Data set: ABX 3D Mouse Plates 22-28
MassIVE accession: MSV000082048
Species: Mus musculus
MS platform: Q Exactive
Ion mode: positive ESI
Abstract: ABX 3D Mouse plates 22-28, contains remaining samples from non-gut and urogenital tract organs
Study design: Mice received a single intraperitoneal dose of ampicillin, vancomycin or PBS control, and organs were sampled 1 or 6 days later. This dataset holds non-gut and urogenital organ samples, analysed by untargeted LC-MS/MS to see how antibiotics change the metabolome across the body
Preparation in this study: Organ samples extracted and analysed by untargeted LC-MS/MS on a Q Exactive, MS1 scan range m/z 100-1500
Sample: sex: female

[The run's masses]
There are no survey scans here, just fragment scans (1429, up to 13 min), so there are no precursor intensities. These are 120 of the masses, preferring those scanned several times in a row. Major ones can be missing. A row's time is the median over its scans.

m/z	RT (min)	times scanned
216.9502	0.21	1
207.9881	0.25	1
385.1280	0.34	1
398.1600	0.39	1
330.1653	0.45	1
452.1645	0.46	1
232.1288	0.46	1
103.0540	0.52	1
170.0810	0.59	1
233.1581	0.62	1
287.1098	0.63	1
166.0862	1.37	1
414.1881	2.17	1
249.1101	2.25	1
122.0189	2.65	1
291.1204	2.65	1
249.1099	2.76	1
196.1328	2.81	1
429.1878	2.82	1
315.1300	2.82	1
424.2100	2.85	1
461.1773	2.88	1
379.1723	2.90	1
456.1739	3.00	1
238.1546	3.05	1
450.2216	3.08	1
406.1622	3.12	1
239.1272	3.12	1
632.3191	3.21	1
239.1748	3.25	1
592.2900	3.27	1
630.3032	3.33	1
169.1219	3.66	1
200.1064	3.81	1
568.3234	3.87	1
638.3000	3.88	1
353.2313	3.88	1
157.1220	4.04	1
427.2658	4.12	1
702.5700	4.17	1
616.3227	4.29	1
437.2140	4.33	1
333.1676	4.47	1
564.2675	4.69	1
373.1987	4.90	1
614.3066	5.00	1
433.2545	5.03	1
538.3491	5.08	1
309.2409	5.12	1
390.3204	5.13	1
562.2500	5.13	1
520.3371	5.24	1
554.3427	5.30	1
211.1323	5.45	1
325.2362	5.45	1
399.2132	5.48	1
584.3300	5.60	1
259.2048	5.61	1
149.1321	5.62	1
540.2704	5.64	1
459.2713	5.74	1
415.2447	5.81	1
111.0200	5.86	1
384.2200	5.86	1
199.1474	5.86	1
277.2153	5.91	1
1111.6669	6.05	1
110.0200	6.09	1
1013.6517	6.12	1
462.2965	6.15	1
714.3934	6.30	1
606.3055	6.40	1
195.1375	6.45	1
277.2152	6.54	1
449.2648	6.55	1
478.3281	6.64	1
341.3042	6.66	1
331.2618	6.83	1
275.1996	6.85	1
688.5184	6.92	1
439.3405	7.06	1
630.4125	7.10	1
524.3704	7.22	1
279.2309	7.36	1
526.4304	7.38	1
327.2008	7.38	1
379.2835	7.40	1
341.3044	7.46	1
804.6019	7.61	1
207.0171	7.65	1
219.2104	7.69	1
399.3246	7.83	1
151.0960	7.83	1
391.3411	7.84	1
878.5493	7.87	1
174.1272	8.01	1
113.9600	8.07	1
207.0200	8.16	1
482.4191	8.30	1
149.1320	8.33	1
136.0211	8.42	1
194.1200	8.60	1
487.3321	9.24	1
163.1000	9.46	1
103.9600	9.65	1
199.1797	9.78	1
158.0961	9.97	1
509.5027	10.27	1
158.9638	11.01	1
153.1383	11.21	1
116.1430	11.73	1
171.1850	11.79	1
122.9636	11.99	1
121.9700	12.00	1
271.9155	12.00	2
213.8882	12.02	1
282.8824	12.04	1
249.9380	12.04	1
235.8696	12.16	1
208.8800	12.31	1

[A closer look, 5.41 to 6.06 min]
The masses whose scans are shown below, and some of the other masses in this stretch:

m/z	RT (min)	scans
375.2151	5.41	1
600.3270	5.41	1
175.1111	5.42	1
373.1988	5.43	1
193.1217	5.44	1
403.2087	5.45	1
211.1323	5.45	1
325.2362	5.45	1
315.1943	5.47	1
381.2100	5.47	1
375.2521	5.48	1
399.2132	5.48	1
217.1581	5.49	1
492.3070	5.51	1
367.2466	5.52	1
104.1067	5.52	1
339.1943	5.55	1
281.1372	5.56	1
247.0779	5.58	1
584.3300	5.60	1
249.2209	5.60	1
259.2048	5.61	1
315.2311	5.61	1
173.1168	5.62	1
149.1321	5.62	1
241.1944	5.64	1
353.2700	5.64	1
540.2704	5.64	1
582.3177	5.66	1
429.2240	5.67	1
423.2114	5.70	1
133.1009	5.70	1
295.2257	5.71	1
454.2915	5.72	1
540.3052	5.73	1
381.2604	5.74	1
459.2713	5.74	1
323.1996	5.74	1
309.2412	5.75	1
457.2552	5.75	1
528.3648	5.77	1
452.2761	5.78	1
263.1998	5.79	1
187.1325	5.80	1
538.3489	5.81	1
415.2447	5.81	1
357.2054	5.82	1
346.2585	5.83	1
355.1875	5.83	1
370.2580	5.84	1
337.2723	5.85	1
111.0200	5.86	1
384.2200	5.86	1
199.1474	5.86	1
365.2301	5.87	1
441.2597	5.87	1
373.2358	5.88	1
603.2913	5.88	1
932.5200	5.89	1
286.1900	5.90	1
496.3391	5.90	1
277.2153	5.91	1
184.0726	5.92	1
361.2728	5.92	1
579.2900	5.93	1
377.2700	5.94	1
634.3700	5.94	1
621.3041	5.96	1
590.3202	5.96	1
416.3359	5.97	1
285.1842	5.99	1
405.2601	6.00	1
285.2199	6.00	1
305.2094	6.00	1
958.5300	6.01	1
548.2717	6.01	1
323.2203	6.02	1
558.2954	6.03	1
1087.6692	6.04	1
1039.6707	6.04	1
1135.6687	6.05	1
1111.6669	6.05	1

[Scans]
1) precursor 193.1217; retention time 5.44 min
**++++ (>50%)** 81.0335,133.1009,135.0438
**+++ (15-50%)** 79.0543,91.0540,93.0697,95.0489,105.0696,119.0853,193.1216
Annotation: Composition C12H17O2+; not identified further. (p = 0.98).
Fragment ions: 79.0543 C6H7+; 81.0335 C5H5O+; 91.0540 C7H7+; 93.0697 C7H9+; 95.0489 C6H7O+ loss of C6H10O; 105.0696 C8H9+ loss of C4H8O2; 119.0853 C9H11+ loss of C3H6O2; 133.1009 C10H13+ loss of C2H4O2; 135.0438 C8H7O2+ loss of C4H10; 193.1216 C12H17O2+ (precursor)
Possible structures for C12H18O3 [M+H-H2O]+ (probability): 2-furan-octanoic acid, O=C(O)CCCCCCCc1ccco1 (0.36); Jasmonic acid, CCC=CCC1C(=O)CCC1CC(=O)O (0.05); not listed (0.59)

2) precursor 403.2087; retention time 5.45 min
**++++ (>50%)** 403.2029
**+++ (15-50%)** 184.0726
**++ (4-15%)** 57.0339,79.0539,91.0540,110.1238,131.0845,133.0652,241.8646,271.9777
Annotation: Low-mass fragments fit 91.0540 C7H7+, 79.0539 C6H7+, 57.0339 C3H5O+.

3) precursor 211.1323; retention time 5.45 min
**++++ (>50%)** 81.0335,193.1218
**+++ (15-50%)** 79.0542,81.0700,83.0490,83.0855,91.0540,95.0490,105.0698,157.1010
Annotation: Level 3: related to the [M+H-H2O]+ ion of Dodecanedioic acid, O=C(O)CCCCCCCCCCC(=O)O, with -H2 (-2.0157 Da). That gives C12H19O3+. The link is tentative.
Fragment ions: 79.0542 C6H7+; 81.0335 C5H5O+; 81.0700 C6H9+; 83.0490 C5H7O+; 83.0855 C6H11+; 91.0540 C7H7+; 95.0490 C6H7O+; 105.0698 C8H9+; 157.1010 C12H13+ loss of 3 H2O

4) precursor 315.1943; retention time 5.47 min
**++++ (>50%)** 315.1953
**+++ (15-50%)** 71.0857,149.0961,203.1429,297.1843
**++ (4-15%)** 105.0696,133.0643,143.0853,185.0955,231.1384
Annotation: Composition C20H27O3+; not identified further. (p = 1.00).
Fragment ions: 71.0857 C5H11+; 105.0696 C8H9+; 133.0643 C9H9O+; 143.0853 C11H11+; 149.0961 C10H13O+; 185.0955 C13H13O+; 203.1429 C14H19O+; 231.1384 C15H19O2+ loss of C5H8O; 297.1843 C20H25O2+ loss of H2O; 315.1953 C20H27O3+ (precursor)

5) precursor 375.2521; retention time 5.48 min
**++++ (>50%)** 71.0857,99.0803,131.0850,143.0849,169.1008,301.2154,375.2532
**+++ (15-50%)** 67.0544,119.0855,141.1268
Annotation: Composition C23H35O4+; not identified further. (p = 1.00).
Fragment ions: 67.0544 C5H7+; 71.0857 C5H11+; 99.0803 C6H11O+; 119.0855 C9H11+; 131.0850 C10H11+; 141.1268 C9H17O+; 143.0849 C11H11+; 169.1008 C13H13+; 301.2154 C20H29O2+ loss of C3H6O2; 375.2532 C23H35O4+ (precursor)

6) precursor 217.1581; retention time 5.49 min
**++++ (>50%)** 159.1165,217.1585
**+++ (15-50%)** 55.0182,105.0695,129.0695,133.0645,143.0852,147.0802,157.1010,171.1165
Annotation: Composition C15H21O+; not identified further. (p = 1.00).
Fragment ions: 55.0182 C3H3O+; 105.0695 C8H9+; 129.0695 C10H9+ loss of C5H12O; 133.0645 C9H9O+ loss of C6H12; 143.0852 C11H11+ loss of C4H10O; 147.0802 C10H11O+ loss of C5H10; 157.1010 C12H13+ loss of C3H8O; 159.1165 C12H15+ loss of C3H6O; 171.1165 C13H15+ loss of C2H6O; 217.1585 C15H21O+ (precursor)

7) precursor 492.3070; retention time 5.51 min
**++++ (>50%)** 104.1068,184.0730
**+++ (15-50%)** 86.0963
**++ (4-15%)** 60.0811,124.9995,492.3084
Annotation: [M+H]+ of LPC 16:2, C24H46NO7P (rule-based lipid annotation).
Fragment ions: 60.0811 C3H10N+; 86.0963 C5H12N+; 104.1068 C5H14NO+; 124.9995 C2H6O4P+; 184.0730 C5H15NO4P+; 492.3084 C24H47NO7P+ (precursor)

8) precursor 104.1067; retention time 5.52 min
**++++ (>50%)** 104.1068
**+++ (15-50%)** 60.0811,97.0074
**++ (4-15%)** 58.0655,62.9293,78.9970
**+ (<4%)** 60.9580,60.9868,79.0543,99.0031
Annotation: [M]+ of C5H14NO; best candidate, uncertain: Choline, C[N+](C)(C)CCO.

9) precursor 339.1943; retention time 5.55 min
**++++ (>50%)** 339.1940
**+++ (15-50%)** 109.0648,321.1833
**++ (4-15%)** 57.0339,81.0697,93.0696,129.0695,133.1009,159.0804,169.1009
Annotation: Composition C22H27O3+; not identified further. (p = 0.99).
Fragment ions: 57.0339 C3H5O+; 81.0697 C6H9+; 93.0696 C7H9+; 109.0648 C7H9O+; 129.0695 C10H9+; 133.1009 C10H13+; 159.0804 C11H11O+; 169.1009 C13H13+; 321.1833 C22H25O2+ loss of H2O; 339.1940 C22H27O3+ (precursor)

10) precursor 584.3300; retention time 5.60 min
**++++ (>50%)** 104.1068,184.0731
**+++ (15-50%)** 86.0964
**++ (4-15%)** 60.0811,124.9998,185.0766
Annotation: Tentatively the lipid LPC 22:6;O (C30H50NO8P, [M+H]+). (p = 0.59).
Fragment ions: 60.0811 C3H10N+; 86.0964 C5H12N+; 104.1068 C5H14NO+; 124.9998 C2H6O4P+; 184.0731 C5H15NO4P+

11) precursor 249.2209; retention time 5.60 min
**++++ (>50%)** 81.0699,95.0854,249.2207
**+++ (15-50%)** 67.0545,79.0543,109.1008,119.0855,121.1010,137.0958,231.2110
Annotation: Composition C17H29O+; not identified further. (p = 1.00).
Fragment ions: 67.0545 C5H7+; 79.0543 C6H7+; 81.0699 C6H9+; 95.0854 C7H11+; 109.1008 C8H13+; 119.0855 C9H11+; 121.1010 C9H13+; 137.0958 C9H13O+; 231.2110 C17H27+ loss of H2O; 249.2207 C17H29O+ (precursor)

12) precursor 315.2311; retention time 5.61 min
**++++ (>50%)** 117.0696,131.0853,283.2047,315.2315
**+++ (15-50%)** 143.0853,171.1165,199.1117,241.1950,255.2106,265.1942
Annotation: Composition C21H31O2+; not identified further. (p = 1.00).
Fragment ions: 117.0696 C9H9+; 131.0853 C10H11+; 143.0853 C11H11+; 171.1165 C13H15+; 199.1117 C14H15O+; 241.1950 C18H25+ loss of C3H6O2; 255.2106 C19H27+ loss of C2H4O2; 265.1942 C20H25+; 283.2047 C20H27O+ loss of CH4O; 315.2315 C21H31O2+ (precursor)

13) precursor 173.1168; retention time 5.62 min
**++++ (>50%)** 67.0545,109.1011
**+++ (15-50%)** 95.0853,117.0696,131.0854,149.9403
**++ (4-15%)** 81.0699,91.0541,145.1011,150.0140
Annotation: C9H17O3+; most likely C9H16O3 as [M+H]+. No structure assigned. (p = 0.91).
Fragment ions: 67.0545 C5H7+; 81.0699 C6H9+ loss of C3H8O3; 91.0541 C7H7+; 95.0853 C7H11+ loss of C2H6O3; 109.1011 C8H13+ loss of CH2O2 + H2O

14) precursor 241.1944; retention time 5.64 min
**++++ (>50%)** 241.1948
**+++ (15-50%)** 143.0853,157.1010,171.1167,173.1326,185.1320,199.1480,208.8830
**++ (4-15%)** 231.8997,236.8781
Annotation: Composition C18H25+; not identified further. (p = 0.99).
Fragment ions: 143.0853 C11H11+ loss of C7H14; 157.1010 C12H13+ loss of C6H12; 171.1167 C13H15+ loss of C5H10; 173.1326 C13H17+ loss of C5H8; 185.1320 C14H17+ loss of C4H8; 199.1480 C15H19+ loss of C3H6; 241.1948 C18H25+ (precursor)

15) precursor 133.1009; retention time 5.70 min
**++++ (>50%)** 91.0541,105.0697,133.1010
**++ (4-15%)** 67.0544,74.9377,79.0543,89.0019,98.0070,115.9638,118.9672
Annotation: C10H13+; most likely C10H14O as [M+H-H2O]+. No structure assigned. A better scan would help confirm this. (p = 0.89).
Fragment ions: 67.0544 C5H7+ loss of C5H6; 79.0543 C6H7+ loss of C4H6; 91.0541 C7H7+ loss of C3H6; 105.0697 C8H9+ loss of C2H4; 133.1010 C10H13+ (precursor)
Possible structures for C10H14O [M+H-H2O]+ (probability): 4-tert-Butylphenol, CC(C)(C)c1ccc(O)cc1 (0.12); p-Cymen-8-ol, Cc1ccc(C(C)(C)O)cc1 (0.04); Cuminyl alcohol, CC(C)c1ccc(CO)cc1 (0.03); not listed (0.81)

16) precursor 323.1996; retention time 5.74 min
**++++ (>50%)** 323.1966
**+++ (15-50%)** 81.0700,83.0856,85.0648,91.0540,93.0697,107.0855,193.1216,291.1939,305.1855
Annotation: Low-mass fragments fit 107.0855 C8H11+, 93.0697 C7H9+, 91.0540 C7H7+, 85.0648 C5H9O+, 83.0856 C6H11+, 81.0700 C6H9+.

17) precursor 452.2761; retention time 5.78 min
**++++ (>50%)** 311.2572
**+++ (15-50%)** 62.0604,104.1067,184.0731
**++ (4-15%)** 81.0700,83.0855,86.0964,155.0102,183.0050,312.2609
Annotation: Composition C21H43NO7P+; not identified further. (p = 1.00). Likely class: Glycerophospholipids.
Fragment ions: 62.0604 C2H8NO+; 81.0700 C6H9+; 83.0855 C6H11+; 86.0964 C5H12N+; 104.1067 C5H14NO+; 155.0102 C3H8O5P+; 183.0050 C4H8O6P+; 184.0731 C5H15NO4P+; 311.2572 C19H35O3+

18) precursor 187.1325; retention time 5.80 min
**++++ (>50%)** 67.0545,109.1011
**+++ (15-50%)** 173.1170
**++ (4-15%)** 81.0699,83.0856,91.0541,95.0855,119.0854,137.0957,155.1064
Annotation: C10H19O3+; most likely C10H18O3 as [M+H]+. No structure assigned. (p = 0.99).
Fragment ions: 67.0545 C5H7+; 81.0699 C6H9+; 83.0856 C6H11+; 91.0541 C7H7+; 95.0855 C7H11+ loss of C3H8O3; 109.1011 C8H13+ loss of C2H6O3; 119.0854 C9H11+; 137.0957 C9H13O+; 155.1064 C9H15O2+ loss of CH4O; 173.1170 C9H17O3+ loss of CH2
Possible structures for C10H18O3 [M+H]+ (probability): Methyl 9-oxononanoate, COC(=O)CCCCCCCC=O (0.18); not listed (0.82)

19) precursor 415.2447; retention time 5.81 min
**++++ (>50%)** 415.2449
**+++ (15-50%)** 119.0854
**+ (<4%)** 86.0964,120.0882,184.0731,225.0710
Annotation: Composition C23H36NaO5+; not identified further. This ion alone may not settle the call. (p = 0.95).
Fragment ions: 119.0854 C9H11+; 415.2449 C23H36NaO5+ (precursor)

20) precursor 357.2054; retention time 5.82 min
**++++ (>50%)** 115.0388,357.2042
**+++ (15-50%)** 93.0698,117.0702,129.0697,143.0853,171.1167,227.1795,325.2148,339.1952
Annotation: Composition C22H29O4+; not identified further. (p = 0.98).
Fragment ions: 93.0698 C7H9+; 115.0388 C5H7O3+; 117.0702 C9H9+; 129.0697 C10H9+; 143.0853 C11H11+; 171.1167 C13H15+; 227.1795 C17H23+; 339.1952 C22H27O3+ loss of H2O; 357.2042 C22H29O4+ (precursor)

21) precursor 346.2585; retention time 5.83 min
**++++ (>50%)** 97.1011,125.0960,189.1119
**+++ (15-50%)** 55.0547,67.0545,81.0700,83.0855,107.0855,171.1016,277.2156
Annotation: Composition C18H36NO5+; not identified further. (p = 0.91).
Fragment ions: 55.0547 C4H7+; 67.0545 C5H7+; 81.0700 C6H9+; 83.0855 C6H11+; 97.1011 C7H13+; 107.0855 C8H11+; 125.0960 C8H13O+; 171.1016 C9H15O3+; 189.1119 C9H17O4+

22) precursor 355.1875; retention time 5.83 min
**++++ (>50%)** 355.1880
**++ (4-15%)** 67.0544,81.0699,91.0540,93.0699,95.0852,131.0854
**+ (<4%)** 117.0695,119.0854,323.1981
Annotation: C20H28NaO4+; most likely C20H28O4 as [M+Na]+. No structure assigned. (p = 0.95).
Fragment ions: 67.0544 C5H7+; 81.0699 C6H9+; 91.0540 C7H7+; 93.0699 C7H9+; 95.0852 C7H11+; 117.0695 C9H9+; 119.0854 C9H11+; 131.0854 C10H11+; 355.1880 C20H28NaO4+ (precursor)

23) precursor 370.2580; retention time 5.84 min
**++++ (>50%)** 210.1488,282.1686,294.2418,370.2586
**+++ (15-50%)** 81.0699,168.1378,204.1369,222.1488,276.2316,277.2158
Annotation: Candidate ion formulas, none certain: C20H36NO5+ 0.88. If C20H36NO5+: peaks explained: 294.2418 C18H32NO2+, 282.1686 C15H24NO4+, 277.2158 C18H29O2+, 276.2316 C18H30NO+, 222.1488 C13H20NO2+, 210.1488 C12H20NO2+, 168.1378 C10H18NO+, 81.0699 C6H9+.

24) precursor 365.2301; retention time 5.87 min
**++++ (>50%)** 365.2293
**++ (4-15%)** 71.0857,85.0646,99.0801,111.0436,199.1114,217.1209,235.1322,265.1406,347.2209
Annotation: Losses from the precursor: H2O to 347.2209. Candidate ion formulas, none certain: C21H33O5+ 0.87. If C21H33O5+: fragment formulas: 347.2209 C21H31O4+, 235.1322 C14H19O3+, 199.1114 C14H15O+, 111.0436 C6H7O2+, 99.0801 C6H11O+, 85.0646 C5H9O+, 71.0857 C5H11+.

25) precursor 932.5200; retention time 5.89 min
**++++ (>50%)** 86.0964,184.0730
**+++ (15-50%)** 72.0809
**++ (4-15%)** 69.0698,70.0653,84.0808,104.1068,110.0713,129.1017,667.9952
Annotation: Low-mass fragments fit 104.1068 C5H14NO+, 86.0964 C5H12N+, 84.0808 C5H10N+, 72.0809 C4H10N+, 70.0653 C4H8N+, 69.0698 C5H9+.

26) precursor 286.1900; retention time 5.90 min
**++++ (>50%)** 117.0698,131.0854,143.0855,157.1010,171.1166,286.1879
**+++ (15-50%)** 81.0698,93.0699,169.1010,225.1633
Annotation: Low-mass fragments fit 171.1166 C13H15+, 169.1010 C13H13+, 157.1010 C12H13+, 143.0855 C11H11+, 131.0854 C10H11+, 117.0698 C9H9+, 93.0699 C7H9+, 81.0698 C6H9+. Candidate ion formulas, none certain: C17H24N3O+ 0.25.

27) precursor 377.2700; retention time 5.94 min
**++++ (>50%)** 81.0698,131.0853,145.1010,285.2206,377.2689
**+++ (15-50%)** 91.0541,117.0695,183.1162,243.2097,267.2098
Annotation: Composition C23H37O4+; not identified further. (p = 0.99).
Fragment ions: 81.0698 C6H9+; 91.0541 C7H7+; 117.0695 C9H9+; 131.0853 C10H11+; 145.1010 C11H13+; 183.1162 C14H15+; 243.2097 C18H27+; 267.2098 C20H27+; 285.2206 C20H29O+ loss of C3H8O3; 377.2689 C23H37O4+ (precursor)

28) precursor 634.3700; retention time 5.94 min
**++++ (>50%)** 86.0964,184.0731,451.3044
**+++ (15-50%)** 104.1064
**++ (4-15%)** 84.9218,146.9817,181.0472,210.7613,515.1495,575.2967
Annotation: Losses from the precursor: C3H9N to 575.2967. Low-mass fragments fit 104.1064 C5H14NO+, 86.0964 C5H12N+. Candidate ion formulas, none certain: C36H53NNaO7+ 0.22.

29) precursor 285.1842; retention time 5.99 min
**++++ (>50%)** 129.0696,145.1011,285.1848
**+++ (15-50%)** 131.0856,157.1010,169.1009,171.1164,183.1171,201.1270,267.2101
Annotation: Composition C19H25O2+; not identified further. (p = 1.00).
Fragment ions: 129.0696 C10H9+; 131.0856 C10H11+; 145.1011 C11H13+; 157.1010 C12H13+; 169.1009 C13H13+; 171.1164 C13H15+; 183.1171 C14H15+; 201.1270 C14H17O+ loss of C5H8O; 285.1848 C19H25O2+ (precursor)

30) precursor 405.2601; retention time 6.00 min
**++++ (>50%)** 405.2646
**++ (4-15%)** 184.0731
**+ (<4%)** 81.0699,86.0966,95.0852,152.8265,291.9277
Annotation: Low-mass fragments fit 95.0852 C7H11+, 86.0966 C5H12N+, 81.0699 C6H9+.

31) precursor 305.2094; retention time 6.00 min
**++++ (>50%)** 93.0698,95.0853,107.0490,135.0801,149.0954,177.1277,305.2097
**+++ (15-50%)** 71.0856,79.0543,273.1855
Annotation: Low-mass fragments fit 135.0801 C9H11O+, 107.0490 C7H7O+, 95.0853 C7H11+, 93.0698 C7H9+, 79.0543 C6H7+, 71.0856 C5H11+.

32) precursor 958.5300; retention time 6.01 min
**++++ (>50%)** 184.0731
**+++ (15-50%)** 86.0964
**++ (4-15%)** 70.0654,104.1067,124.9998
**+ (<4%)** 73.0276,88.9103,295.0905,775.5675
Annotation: Low-mass fragments fit 104.1067 C5H14NO+, 86.0964 C5H12N+.

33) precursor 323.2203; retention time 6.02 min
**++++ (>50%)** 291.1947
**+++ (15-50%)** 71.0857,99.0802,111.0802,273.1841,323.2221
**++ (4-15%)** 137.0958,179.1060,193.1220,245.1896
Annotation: Composition C19H31O4+; not identified further. (p = 1.00). Likely class: Fatty Acyls.
Fragment ions: 71.0857 C5H11+; 99.0802 C6H11O+; 111.0802 C7H11O+; 137.0958 C9H13O+; 179.1060 C11H15O2+; 193.1220 C12H17O2+; 245.1896 C17H25O+ loss of C2H6O3; 273.1841 C18H25O2+; 291.1947 C18H27O3+ loss of CH4O; 323.2221 C19H31O4+ (precursor)

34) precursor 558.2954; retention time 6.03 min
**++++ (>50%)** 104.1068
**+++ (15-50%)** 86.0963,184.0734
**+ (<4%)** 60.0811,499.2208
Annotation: Tentatively the lipid LPC 18:2 (C26H50NO7P, [M+K]+). (p = 0.57).
Fragment ions: 86.0963 C5H12N+; 104.1068 C5H14NO+

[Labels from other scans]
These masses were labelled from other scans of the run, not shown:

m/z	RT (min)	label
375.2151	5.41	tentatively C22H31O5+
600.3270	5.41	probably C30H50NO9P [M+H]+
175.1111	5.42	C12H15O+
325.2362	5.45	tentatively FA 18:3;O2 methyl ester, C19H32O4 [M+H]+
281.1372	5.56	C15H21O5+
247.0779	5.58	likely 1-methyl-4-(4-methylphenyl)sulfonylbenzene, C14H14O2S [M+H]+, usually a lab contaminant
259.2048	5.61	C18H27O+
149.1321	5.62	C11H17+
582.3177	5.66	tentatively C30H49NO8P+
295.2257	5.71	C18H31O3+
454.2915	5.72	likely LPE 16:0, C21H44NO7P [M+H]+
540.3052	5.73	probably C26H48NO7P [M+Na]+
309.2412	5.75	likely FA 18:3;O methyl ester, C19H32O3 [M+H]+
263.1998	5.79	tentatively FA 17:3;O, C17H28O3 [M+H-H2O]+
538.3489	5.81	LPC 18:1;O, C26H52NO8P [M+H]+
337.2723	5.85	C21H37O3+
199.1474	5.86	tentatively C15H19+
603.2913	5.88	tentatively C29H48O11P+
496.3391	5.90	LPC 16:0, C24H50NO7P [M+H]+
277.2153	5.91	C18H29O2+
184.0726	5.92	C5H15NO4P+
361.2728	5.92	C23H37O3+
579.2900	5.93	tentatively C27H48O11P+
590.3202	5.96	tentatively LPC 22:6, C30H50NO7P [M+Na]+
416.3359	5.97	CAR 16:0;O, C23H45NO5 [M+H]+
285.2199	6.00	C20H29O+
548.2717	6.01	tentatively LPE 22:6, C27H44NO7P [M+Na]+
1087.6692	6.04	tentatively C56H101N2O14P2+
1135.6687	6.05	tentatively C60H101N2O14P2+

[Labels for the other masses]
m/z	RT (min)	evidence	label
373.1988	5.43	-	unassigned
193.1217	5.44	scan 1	C12H17O2+
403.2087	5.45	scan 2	unassigned
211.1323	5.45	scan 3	C12H19O3+
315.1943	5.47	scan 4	C20H27O3+
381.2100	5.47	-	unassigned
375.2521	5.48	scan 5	C23H35O4+
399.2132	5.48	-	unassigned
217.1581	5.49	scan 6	C15H21O+
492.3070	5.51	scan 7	LPC 16:2, C24H46NO7P [M+H]+
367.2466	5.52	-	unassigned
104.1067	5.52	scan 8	tentatively Choline, C5H14NO [M]+
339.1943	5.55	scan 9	C22H27O3+
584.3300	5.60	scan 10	tentatively LPC 22:6;O, C30H50NO8P [M+H]+
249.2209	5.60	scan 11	C17H29O+
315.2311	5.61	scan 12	C21H31O2+
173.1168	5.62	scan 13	probably C9H16O3 [M+H]+
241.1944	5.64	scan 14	C18H25+
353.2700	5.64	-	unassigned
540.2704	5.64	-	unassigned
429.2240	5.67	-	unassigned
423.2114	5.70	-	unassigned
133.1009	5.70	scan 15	probably C10H14O [M+H-H2O]+
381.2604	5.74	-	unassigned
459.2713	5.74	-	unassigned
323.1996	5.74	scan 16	unassigned
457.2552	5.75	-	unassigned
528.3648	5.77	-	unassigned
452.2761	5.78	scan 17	C21H43NO7P+
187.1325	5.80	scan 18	probably C10H18O3 [M+H]+
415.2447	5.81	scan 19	probably C23H36NaO5+
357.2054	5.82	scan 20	C22H29O4+
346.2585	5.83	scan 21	C18H36NO5+
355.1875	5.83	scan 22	probably C20H28O4 [M+Na]+
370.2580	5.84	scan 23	unassigned
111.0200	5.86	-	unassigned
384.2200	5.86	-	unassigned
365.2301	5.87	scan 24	unassigned
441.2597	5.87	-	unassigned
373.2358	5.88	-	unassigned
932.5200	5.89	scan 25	unassigned
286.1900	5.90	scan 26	unassigned
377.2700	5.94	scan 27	C23H37O4+
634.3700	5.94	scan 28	unassigned
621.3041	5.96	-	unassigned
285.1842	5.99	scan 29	C19H25O2+
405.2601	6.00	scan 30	unassigned
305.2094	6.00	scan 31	unassigned
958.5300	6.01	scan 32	unassigned
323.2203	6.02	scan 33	C19H31O4+
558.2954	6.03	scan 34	tentatively LPC 18:2, C26H50NO7P [M+K]+
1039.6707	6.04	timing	probably [2M+H]+ of the molecule that gives 558.2954 (tentatively LPC 18:2)
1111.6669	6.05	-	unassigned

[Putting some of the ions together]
- At 6.03 min, 2 masses probably come from one molecule, tentatively LPC 18:2 (C26H50NO7P): 558.2954 [M+K]+ and 1039.6707 [2M+H]+.